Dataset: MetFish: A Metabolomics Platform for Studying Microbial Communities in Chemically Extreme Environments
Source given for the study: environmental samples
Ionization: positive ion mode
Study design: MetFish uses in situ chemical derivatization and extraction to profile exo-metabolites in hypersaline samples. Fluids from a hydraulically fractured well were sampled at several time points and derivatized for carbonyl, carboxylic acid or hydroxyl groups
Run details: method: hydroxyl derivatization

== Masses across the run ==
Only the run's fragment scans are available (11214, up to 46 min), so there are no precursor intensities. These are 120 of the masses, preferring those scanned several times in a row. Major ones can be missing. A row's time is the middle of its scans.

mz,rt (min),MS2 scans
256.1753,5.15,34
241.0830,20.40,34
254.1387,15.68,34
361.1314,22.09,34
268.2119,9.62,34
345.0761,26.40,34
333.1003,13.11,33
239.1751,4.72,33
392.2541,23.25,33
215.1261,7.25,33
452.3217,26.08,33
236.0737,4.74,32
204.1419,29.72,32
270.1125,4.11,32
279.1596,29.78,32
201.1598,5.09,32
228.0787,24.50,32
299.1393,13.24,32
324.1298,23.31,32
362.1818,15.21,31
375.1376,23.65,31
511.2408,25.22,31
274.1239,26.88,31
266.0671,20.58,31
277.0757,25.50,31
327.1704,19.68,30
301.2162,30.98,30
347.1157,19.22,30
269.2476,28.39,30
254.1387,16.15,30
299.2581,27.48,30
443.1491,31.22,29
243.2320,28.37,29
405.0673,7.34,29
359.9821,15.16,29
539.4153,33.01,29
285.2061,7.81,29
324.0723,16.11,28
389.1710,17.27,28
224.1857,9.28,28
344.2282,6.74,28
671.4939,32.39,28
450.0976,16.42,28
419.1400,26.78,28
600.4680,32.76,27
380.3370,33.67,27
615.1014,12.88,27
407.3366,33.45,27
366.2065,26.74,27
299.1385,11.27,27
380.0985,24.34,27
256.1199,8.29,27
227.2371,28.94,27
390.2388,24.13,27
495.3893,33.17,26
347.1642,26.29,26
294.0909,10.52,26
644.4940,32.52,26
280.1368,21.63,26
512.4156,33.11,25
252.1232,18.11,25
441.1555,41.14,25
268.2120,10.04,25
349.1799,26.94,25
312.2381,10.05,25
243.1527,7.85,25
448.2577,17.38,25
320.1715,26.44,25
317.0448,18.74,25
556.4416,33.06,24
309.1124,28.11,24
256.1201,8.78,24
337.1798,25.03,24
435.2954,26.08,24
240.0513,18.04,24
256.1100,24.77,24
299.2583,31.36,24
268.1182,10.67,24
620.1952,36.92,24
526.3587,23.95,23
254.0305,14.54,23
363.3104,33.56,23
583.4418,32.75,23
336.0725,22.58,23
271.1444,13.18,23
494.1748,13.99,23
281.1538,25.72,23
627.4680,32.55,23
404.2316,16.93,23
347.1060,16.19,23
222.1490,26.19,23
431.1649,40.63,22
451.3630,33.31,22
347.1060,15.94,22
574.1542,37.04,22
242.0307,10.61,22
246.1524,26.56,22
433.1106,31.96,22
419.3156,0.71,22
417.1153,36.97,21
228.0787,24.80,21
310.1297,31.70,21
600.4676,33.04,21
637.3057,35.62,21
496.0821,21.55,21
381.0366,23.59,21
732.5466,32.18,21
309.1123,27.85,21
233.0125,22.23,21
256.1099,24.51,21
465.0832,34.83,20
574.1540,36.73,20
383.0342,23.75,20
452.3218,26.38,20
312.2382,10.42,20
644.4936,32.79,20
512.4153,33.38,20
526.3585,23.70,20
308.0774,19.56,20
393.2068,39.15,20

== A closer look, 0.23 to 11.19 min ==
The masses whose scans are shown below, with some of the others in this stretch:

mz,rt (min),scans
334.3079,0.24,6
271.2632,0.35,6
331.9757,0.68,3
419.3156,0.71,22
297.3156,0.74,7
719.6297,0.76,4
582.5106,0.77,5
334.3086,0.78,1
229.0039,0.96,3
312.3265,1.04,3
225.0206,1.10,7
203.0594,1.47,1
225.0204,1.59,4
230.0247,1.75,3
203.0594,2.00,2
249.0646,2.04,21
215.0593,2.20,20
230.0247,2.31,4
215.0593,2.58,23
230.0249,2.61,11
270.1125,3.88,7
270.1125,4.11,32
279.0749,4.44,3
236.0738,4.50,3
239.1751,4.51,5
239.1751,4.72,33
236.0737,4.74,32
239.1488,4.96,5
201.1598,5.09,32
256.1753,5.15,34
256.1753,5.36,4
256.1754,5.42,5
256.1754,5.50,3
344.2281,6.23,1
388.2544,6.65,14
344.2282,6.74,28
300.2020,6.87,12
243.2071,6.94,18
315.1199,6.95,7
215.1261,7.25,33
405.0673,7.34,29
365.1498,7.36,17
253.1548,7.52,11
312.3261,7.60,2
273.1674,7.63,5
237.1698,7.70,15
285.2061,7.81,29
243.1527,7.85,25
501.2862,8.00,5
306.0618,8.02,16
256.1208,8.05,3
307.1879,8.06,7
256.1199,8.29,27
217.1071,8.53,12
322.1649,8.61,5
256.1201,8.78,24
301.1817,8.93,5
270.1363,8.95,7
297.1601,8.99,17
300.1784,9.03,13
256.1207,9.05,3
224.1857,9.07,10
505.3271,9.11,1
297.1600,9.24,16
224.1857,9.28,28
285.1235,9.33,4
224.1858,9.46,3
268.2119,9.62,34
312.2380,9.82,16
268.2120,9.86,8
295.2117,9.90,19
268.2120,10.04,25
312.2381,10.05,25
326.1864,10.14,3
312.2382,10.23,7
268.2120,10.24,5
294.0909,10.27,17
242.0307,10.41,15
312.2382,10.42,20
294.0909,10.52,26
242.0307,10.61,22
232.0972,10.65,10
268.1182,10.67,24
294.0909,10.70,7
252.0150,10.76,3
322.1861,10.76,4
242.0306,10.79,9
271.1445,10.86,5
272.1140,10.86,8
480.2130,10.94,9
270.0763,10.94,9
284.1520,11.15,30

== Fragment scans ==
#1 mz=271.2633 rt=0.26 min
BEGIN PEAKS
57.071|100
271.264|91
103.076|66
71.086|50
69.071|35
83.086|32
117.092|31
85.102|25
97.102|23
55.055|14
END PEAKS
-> C17H35O2+; most likely C17H34O2 as [M+H]+. No structure assigned. (p = 0.99).
Fragment ions:
- 271.264 C17H35O2+ (precursor)
- 117.092 C6H13O2+
- 103.076 C5H11O2+
- 97.102 C7H13+
- 85.102 C6H13+
- 83.086 C6H11+
- 71.086 C5H11+
- 69.071 C5H9+
- 57.071 C4H9+
- 55.055 C4H7+
Candidates for C17H34O2 [M+H]+, with the chance of each:
- Methyl hexadecanoate, CCCCCCCCCCCCCCCC(=O)OC: 38%
- not listed: 62%

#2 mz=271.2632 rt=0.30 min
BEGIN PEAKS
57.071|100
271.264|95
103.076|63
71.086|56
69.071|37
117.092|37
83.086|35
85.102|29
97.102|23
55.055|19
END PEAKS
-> C17H35O2+; most likely C17H34O2 as [M+H]+. No structure assigned. (p = 0.99).
Fragment ions:
- 271.264 C17H35O2+ (precursor)
- 117.092 C6H13O2+
- 103.076 C5H11O2+
- 97.102 C7H13+
- 85.102 C6H13+
- 83.086 C6H11+
- 71.086 C5H11+
- 69.071 C5H9+
- 57.071 C4H9+
- 55.055 C4H7+
Candidates for C17H34O2 [M+H]+, with the chance of each:
- Methyl hexadecanoate, CCCCCCCCCCCCCCCC(=O)OC: 38%
- not listed: 62%

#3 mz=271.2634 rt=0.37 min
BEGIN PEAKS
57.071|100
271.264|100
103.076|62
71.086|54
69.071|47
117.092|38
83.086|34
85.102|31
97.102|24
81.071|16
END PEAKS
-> C17H35O2+; most likely C17H34O2 as [M+H]+. No structure assigned. (p = 0.99). Likely class: Fatty Acyls.
Fragment ions:
- 271.264 C17H35O2+ (precursor)
- 117.092 C6H13O2+
- 103.076 C5H11O2+
- 97.102 C7H13+
- 85.102 C6H13+
- 83.086 C6H11+
- 81.071 C6H9+
- 71.086 C5H11+
- 69.071 C5H9+
- 57.071 C4H9+
Candidates for C17H34O2 [M+H]+, with the chance of each:
- Methyl hexadecanoate, CCCCCCCCCCCCCCCC(=O)OC: 38%
- not listed: 62%

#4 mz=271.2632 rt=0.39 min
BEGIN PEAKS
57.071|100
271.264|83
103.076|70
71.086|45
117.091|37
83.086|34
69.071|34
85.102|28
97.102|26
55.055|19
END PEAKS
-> C17H35O2+; most likely C17H34O2 as [M+H]+. No structure assigned. (p = 0.98).
Fragment ions:
- 271.264 C17H35O2+ (precursor)
- 117.091 C6H13O2+
- 103.076 C5H11O2+
- 97.102 C7H13+
- 85.102 C6H13+
- 83.086 C6H11+
- 71.086 C5H11+
- 69.071 C5H9+
- 57.071 C4H9+
- 55.055 C4H7+
Candidates for C17H34O2 [M+H]+, with the chance of each:
- Methyl hexadecanoate, CCCCCCCCCCCCCCCC(=O)OC: 38%
- not listed: 62%

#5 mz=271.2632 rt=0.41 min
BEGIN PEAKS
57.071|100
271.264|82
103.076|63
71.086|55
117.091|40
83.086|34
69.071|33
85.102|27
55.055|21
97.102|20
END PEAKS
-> C17H35O2+; most likely C17H34O2 as [M+H]+. No structure assigned. (p = 0.99).
Fragment ions:
- 271.264 C17H35O2+ (precursor)
- 117.091 C6H13O2+
- 103.076 C5H11O2+
- 97.102 C7H13+
- 85.102 C6H13+
- 83.086 C6H11+
- 71.086 C5H11+
- 69.071 C5H9+
- 57.071 C4H9+
- 55.055 C4H7+
Candidates for C17H34O2 [M+H]+, with the chance of each:
- Methyl hexadecanoate, CCCCCCCCCCCCCCCC(=O)OC: 38%
- not listed: 62%

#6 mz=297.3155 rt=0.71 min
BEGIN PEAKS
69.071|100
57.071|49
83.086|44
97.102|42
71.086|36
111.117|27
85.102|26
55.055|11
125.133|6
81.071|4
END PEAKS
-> Composition C20H41O+; not identified further. (p = 1.00).
Fragment ions:
- 125.133 C9H17+
- 111.117 C8H15+
- 97.102 C7H13+
- 85.102 C6H13+
- 83.086 C6H11+
- 71.086 C5H11+
- 69.071 C5H9+
- 57.071 C4H9+
- 55.055 C4H7+

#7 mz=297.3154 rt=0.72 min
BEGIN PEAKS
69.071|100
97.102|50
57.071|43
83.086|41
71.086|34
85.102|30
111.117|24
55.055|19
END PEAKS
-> C20H41O+; most likely C20H40O as [M+H]+. No structure assigned. (p = 0.79).
Fragment ions:
- 111.117 C8H15+
- 97.102 C7H13+
- 85.102 C6H13+
- 83.086 C6H11+
- 71.086 C5H11+
- 69.071 C5H9+
- 57.071 C4H9+
- 55.055 C4H7+

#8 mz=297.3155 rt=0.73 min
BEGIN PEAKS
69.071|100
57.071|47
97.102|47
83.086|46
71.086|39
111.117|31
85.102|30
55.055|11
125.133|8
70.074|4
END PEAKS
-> Composition C20H41O+; not identified further. (p = 1.00).
Fragment ions:
- 125.133 C9H17+
- 111.117 C8H15+
- 97.102 C7H13+
- 85.102 C6H13+
- 83.086 C6H11+
- 71.086 C5H11+
- 69.071 C5H9+
- 57.071 C4H9+
- 55.055 C4H7+

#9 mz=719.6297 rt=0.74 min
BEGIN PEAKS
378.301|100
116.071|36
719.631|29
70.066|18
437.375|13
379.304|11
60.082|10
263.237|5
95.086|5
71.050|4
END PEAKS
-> Best ion formula, uncertain: C44H83N2O5+. (p = 0.52).
Fragment ions:
- 719.631 C44H83N2O5+ (precursor)
- 437.375 C26H49N2O3+
- 378.301 C23H40NO3+
- 116.071 C5H10NO2+
- 95.086 C7H11+
- 71.050 C4H7O+
- 70.066 C4H8N+
- 60.082 C3H10N+

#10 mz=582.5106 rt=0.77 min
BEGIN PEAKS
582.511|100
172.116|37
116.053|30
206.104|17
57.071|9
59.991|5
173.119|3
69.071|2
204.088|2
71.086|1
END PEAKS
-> Small ions: 69.071 C5H9+, 57.071 C4H9+.

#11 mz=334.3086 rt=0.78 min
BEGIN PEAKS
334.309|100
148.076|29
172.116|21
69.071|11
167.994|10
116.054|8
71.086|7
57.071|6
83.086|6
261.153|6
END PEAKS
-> Composition C20H41NNaO+; not identified further. This ion alone may not settle the call.

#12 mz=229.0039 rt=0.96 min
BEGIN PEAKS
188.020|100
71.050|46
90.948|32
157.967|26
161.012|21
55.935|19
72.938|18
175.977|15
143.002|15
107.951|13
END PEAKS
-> Reads as inorganic or metal-containing ion. (p = 0.80)

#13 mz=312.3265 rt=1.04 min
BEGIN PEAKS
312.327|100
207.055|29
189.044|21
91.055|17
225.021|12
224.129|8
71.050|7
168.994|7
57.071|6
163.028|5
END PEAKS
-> Best ion formula, uncertain: C20H42NO+. This spectrum alone may not be enough to confirm it.

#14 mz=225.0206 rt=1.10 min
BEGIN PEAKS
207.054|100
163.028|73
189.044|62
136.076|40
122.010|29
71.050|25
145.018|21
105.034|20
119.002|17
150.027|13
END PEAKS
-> Mass differences fit HCl to 189.044.

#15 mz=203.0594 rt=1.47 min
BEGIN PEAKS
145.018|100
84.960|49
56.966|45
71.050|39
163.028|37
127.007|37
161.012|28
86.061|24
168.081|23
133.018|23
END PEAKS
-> Probably not a sample metabolite as such: calcium adduct ion, CaC8H14NONa+. (p = 0.67)

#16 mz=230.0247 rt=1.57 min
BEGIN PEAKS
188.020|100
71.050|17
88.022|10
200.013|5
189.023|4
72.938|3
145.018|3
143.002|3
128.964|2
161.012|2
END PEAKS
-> Reads as inorganic or metal-containing ion. A better scan would help confirm this. (p = 0.78)

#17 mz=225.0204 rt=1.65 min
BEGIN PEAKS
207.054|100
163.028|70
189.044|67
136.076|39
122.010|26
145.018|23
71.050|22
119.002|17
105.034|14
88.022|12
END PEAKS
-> Mass differences fit HCl to 189.044.

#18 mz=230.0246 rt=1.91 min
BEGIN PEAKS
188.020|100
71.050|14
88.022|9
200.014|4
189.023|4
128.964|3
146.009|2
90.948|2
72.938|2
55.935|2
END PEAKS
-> Reads as inorganic or metal-containing ion. A better scan would help confirm this. (p = 0.78)

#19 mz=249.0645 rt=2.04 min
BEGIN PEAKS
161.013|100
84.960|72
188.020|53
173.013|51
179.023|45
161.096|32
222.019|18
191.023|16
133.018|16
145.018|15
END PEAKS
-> Probably not a sample metabolite as such: calcium adduct ion, CaC9H16NO3Na+. (p = 0.63)

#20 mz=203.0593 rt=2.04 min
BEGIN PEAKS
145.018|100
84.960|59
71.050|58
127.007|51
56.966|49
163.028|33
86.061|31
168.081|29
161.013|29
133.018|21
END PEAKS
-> Probably not a sample metabolite as such: calcium adduct ion, CaC8H14NONa+. (p = 0.67)

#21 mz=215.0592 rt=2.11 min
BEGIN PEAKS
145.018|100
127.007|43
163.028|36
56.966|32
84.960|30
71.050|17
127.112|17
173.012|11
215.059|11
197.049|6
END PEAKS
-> Probably not a sample metabolite as such: calcium adduct ion, CaC8H15O4+. (p = 0.77)

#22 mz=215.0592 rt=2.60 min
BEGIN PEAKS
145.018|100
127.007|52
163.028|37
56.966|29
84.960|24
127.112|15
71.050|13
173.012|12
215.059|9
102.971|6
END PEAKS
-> Probably not a sample metabolite as such: calcium adduct ion, CaC8H15O4+. (p = 0.77)

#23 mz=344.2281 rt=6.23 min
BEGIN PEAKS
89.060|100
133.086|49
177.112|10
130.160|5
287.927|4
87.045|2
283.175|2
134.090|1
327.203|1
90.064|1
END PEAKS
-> C14H30O8, seen as [M+NH4]+; assigned to heptaethylene glycol, OCCOCCOCCOCCOCCOCCOCCO. (p = 0.95). Likely class: Organooxygen compounds.
Fragment ions:
- 177.112 C8H17O4+
- 133.086 C6H13O3+
- 89.060 C4H9O2+
Candidates for C14H30O8 [M+NH4]+, with the chance of each:
- heptaethylene glycol, OCCOCCOCCOCCOCCOCCOCCO: 95%
- not listed: 5%

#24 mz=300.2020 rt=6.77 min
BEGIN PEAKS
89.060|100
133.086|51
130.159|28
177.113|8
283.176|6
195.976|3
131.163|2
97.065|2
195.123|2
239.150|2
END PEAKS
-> Composition C12H30NO7+; not identified further. (p = 1.00). Likely class: Organooxygen compounds.
Fragment ions:
- 283.176 C12H27O7+ loss of NH3
- 133.086 C6H13O3+
- 89.060 C4H9O2+

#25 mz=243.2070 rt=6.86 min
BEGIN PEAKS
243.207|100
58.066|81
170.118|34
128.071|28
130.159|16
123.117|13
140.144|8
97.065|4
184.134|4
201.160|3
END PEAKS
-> Best ion formula, uncertain: C13H27N2O2+. (p = 0.69).
Fragment ions:
- 243.207 C13H27N2O2+ (precursor)
- 184.134 C10H18NO2+ loss of C3H9N
- 170.118 C9H16NO2+ loss of C4H11N
- 140.144 C9H18N+
- 130.159 C8H20N+
- 128.071 C6H10NO2+
- 123.117 C9H15+
- 97.065 C6H9O+
- 58.066 C3H8N+
Candidates for C13H26N2O2 [M+H]+, with the chance of each:
- propan-2-yl N-(2,2,6,6-tetramethylpiperidin-4-yl)carbamate, CC(C)OC(=O)NC1CC(C)(C)NC(C)(C)C1: 25%
- CCCOC(=O)NC1CC(C)(C)NC(C)(C)C1 (in silico): 3%
- not listed: 72%

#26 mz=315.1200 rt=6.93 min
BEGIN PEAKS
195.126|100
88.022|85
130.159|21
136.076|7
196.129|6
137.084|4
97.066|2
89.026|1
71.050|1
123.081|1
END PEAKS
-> Small ions: 130.159 C8H20N+. Tentative formulas, best first: C14H23N2O2S2+, score 0.08.

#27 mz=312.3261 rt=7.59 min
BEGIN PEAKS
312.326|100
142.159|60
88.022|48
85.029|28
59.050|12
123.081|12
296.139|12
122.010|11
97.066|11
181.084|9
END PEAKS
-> Small ions: 142.159 C9H20N+, 85.029 C4H5O2+, 59.050 C3H7O+.

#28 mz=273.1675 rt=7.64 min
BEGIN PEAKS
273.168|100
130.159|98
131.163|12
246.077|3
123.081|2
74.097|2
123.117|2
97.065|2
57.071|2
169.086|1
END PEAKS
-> Composition C12H26NaO5+; not identified further. This ion alone may not settle the call. Much of the strong signal is not assigned to this ion.

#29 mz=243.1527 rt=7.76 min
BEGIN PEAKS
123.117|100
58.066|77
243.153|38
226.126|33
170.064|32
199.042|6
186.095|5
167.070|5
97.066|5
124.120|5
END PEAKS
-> C12H23N2OS+; most likely C12H22N2OS as [M+H]+. No structure assigned. (p = 0.88).
Fragment ions:
- 243.153 C12H23N2OS+ (precursor)
- 226.126 C12H20NOS+ loss of NH3
- 186.095 C9H16NOS+ loss of C3H7N
- 170.064 C8H12NOS+ loss of C4H11N
- 123.117 C9H15+
- 97.066 C6H9O+
- 58.066 C3H8N+

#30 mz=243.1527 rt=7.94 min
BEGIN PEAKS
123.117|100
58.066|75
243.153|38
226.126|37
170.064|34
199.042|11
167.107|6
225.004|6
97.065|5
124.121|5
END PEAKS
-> C12H23N2OS+; most likely C12H22N2OS as [M+H]+. No structure assigned. (p = 0.88).
Fragment ions:
- 243.153 C12H23N2OS+ (precursor)
- 226.126 C12H20NOS+ loss of NH3
- 170.064 C8H12NOS+ loss of C4H11N
- 123.117 C9H15+
- 97.065 C6H9O+
- 58.066 C3H8N+

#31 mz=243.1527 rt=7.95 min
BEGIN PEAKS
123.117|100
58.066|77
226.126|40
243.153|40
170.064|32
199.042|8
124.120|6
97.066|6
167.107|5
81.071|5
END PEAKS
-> C12H23N2OS+; most likely C12H22N2OS as [M+H]+. No structure assigned. (p = 0.88).
Fragment ions:
- 243.153 C12H23N2OS+ (precursor)
- 226.126 C12H20NOS+ loss of NH3
- 170.064 C8H12NOS+ loss of C4H11N
- 123.117 C9H15+
- 97.066 C6H9O+
- 81.071 C6H9+
- 58.066 C3H8N+

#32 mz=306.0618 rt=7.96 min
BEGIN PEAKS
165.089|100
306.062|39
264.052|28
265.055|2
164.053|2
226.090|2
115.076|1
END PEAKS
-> Mass differences fit C2H2O to 264.052. Tentative formulas, best first: C12H12ClF3N3O+, score 0.24.

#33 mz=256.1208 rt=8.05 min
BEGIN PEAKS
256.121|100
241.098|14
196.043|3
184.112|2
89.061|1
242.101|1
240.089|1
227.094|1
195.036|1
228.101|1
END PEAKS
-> Probably not a sample metabolite as such: calcium adduct ion, CaC9H23NO3Na+. (p = 0.59)

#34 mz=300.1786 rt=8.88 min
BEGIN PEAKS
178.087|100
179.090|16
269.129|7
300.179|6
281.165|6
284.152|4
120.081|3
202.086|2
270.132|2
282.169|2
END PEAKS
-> Best ion formula, uncertain: C15H26NO5+. A better scan would help confirm this. Much of the strong signal is not assigned to this ion.

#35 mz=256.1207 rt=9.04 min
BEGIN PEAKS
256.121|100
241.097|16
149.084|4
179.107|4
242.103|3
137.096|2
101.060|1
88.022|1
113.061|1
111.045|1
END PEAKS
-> Tentative formulas, best first: C12H19ClN3O+, score 0.17.

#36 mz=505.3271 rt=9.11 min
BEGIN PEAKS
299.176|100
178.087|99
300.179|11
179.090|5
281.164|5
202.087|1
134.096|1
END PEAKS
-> Tentative formulas, best first: C28H45N2O6+, score 0.40.

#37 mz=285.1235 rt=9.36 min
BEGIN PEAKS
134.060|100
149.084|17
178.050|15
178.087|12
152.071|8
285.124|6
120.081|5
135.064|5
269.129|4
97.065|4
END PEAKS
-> C16H17N2O3+; most likely C16H16N2O3 as [M+H]+. No structure assigned. (p = 0.85).
Fragment ions:
- 285.124 C16H17N2O3+ (precursor)
- 178.087 C10H12NO2+
- 178.050 C9H8NO3+
- 152.071 C8H10NO2+
- 134.060 C8H8NO+
- 120.081 C8H10N+
Candidates for C16H16N2O3 [M+H]+, with the chance of each:
- [2-(methylamino)benzoyl] 2-(methylamino)benzoate, CNc1ccccc1C(=O)OC(=O)c1ccccc1NC: 10%
- not listed: 90%

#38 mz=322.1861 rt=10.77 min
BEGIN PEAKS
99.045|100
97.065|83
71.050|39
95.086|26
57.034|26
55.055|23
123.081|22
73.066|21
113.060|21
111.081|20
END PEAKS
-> Best ion formula, uncertain: C14H28NO7+. (p = 0.82).
Fragment ions:
- 123.081 C8H11O+
- 113.060 C6H9O2+
- 111.081 C7H11O+
- 99.045 C5H7O2+
- 97.065 C6H9O+
- 95.086 C7H11+
- 73.066 C4H9O+
- 71.050 C4H7O+
- 57.034 C3H5O+
- 55.055 C4H7+

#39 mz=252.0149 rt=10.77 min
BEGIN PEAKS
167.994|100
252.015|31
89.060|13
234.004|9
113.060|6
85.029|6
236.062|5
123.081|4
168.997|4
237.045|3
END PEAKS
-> Best ion formula, uncertain: C11H10NO2S2+. (p = 0.69). Likely class: Benzothiazoles.
Fragment ions:
- 252.015 C11H10NO2S2+ (precursor)
- 234.004 C11H8NOS2+ loss of H2O
- 167.994 C7H6NS2+ loss of C4H4O2
- 85.029 C4H5O2+
Candidates for C11H9NO2S2 [M+H]+, with the chance of each:
- 4-(1,3-benzothiazol-2-ylsulfanyl)but-2-enoic acid, O=C(O)C=CCSc1nc2ccccc2s1: 33%
- S-(1,3-benzothiazol-2-yl) 3-oxobutanethioate, CC(=O)CC(=O)Sc1nc2ccccc2s1: 6%
- not listed: 61%

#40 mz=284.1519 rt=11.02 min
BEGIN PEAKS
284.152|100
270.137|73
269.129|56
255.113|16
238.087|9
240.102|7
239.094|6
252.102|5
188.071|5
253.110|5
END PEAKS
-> Best ion formula, uncertain: C15H18N5O+. (p = 0.64).
Fragment ions:
- 284.152 C15H18N5O+ (precursor)
- 270.137 C14H16N5O+ loss of CH2
- 253.110 C14H13N4O+ loss of CH5N
- 239.094 C13H11N4O+ loss of C2H7N

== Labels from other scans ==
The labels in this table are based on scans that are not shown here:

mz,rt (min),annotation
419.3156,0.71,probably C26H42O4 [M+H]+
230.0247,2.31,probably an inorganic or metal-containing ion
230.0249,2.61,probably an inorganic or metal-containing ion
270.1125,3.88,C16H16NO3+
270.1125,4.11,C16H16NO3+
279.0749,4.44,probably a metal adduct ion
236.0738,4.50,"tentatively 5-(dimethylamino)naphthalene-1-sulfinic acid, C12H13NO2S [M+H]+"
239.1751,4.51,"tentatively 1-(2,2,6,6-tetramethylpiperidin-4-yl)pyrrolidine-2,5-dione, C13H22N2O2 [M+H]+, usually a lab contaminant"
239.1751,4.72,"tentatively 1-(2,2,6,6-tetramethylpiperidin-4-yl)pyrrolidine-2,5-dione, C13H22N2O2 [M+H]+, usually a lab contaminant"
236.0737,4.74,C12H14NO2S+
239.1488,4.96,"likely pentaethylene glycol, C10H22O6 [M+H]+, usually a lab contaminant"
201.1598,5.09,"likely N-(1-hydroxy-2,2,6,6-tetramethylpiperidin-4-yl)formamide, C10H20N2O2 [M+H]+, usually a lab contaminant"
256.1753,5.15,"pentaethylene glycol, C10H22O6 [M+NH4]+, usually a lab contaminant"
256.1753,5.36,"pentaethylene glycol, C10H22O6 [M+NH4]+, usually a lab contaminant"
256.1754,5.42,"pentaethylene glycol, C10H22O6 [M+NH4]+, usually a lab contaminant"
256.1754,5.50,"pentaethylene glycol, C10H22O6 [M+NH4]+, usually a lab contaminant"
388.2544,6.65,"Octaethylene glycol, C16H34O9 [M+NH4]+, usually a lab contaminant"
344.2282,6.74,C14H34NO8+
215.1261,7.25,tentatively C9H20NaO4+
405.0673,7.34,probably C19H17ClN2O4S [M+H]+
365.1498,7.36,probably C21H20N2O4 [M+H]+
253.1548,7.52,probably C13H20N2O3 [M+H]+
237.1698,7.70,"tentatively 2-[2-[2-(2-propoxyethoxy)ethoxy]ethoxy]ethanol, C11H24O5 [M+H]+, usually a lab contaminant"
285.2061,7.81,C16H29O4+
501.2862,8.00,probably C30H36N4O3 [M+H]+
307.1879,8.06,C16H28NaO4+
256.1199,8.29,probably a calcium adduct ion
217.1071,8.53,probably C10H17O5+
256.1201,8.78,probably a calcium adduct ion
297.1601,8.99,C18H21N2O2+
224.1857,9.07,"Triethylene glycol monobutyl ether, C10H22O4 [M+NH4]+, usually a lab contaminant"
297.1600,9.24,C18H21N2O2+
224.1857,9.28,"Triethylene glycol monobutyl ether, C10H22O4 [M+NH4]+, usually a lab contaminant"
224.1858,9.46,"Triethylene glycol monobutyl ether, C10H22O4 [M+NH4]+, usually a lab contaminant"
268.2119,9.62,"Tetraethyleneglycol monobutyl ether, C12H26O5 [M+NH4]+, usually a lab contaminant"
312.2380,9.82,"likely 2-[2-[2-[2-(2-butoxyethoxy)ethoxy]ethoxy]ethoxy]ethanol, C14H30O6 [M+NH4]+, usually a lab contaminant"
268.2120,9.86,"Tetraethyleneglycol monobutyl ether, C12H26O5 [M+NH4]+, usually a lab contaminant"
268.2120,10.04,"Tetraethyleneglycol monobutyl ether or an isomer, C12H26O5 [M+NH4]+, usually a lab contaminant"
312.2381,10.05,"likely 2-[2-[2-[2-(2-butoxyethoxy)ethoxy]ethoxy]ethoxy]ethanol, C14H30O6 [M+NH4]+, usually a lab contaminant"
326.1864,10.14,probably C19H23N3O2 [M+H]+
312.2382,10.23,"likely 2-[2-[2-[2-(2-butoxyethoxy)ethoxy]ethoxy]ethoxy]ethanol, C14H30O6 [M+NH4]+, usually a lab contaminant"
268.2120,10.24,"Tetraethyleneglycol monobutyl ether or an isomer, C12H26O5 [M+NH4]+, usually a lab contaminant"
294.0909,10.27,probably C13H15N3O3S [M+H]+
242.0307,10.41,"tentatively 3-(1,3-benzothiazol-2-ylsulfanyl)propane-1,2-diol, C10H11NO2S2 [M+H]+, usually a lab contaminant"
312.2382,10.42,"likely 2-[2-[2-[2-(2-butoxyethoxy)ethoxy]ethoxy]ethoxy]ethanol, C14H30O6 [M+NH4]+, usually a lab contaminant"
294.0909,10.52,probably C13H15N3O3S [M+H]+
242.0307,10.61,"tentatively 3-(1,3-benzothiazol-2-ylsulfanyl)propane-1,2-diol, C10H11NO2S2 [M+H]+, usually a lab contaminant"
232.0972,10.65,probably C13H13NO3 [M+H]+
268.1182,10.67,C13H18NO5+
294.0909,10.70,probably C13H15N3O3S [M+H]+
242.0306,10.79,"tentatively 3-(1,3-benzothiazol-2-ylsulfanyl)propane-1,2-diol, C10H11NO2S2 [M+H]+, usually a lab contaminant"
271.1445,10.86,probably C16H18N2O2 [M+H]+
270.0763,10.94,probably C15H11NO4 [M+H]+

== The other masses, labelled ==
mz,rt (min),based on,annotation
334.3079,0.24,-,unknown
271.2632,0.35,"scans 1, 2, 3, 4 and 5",probably C17H34O2 [M+H]+
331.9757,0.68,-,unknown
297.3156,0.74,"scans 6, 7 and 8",probably C20H40O [M+H]+
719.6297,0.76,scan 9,tentatively C44H83N2O5+
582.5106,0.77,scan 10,unknown
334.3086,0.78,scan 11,probably C20H41NNaO+
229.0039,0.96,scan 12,probably an inorganic or metal-containing ion
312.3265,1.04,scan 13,tentatively C20H42NO+
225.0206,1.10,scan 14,unknown
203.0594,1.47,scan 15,probably a calcium adduct ion
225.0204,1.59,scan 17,unknown
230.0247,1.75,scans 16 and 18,probably an inorganic or metal-containing ion
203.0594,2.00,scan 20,probably a calcium adduct ion
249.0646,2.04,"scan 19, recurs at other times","probably a calcium adduct ion (perhaps background, or a peak's tail)"
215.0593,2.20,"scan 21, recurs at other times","probably a calcium adduct ion (perhaps background, or a peak's tail)"
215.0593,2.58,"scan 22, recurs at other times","probably a calcium adduct ion (perhaps background, or a peak's tail)"
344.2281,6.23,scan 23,"heptaethylene glycol, C14H30O8 [M+NH4]+, usually a lab contaminant"
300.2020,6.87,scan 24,C12H30NO7+
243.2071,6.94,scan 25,tentatively C13H27N2O2+
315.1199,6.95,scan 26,unknown
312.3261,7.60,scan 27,unknown
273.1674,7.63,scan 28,probably C12H26NaO5+ (the spectrum may be mixed)
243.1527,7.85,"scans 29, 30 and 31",probably C12H22N2OS [M+H]+
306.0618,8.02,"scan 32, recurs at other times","unknown (perhaps background, or a peak's tail)"
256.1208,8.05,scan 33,probably a calcium adduct ion
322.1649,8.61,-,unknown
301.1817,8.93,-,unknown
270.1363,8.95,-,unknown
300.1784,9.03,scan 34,tentatively C15H26NO5+ (the spectrum may be mixed)
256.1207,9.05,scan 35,unknown
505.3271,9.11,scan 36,unknown
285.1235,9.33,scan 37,probably C16H16N2O3 [M+H]+
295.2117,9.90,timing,"probably [M+H]+ of the molecule that gives 312.2380 (C14H30O6), usually a lab contaminant"
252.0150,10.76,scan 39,tentatively C11H10NO2S2+
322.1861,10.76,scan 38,tentatively C14H28NO7+
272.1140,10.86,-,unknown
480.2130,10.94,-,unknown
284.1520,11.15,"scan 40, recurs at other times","tentatively C15H18N5O+ (perhaps background, or a peak's tail)"

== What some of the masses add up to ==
- At 9.82 min, 2 masses probably come from one molecule, likely 2-[2-[2-[2-(2-butoxyethoxy)ethoxy]ethoxy]ethoxy]ethanol (C14H30O6), usually a lab contaminant: 312.2380 [M+NH4]+ and 295.2117 [M+H]+.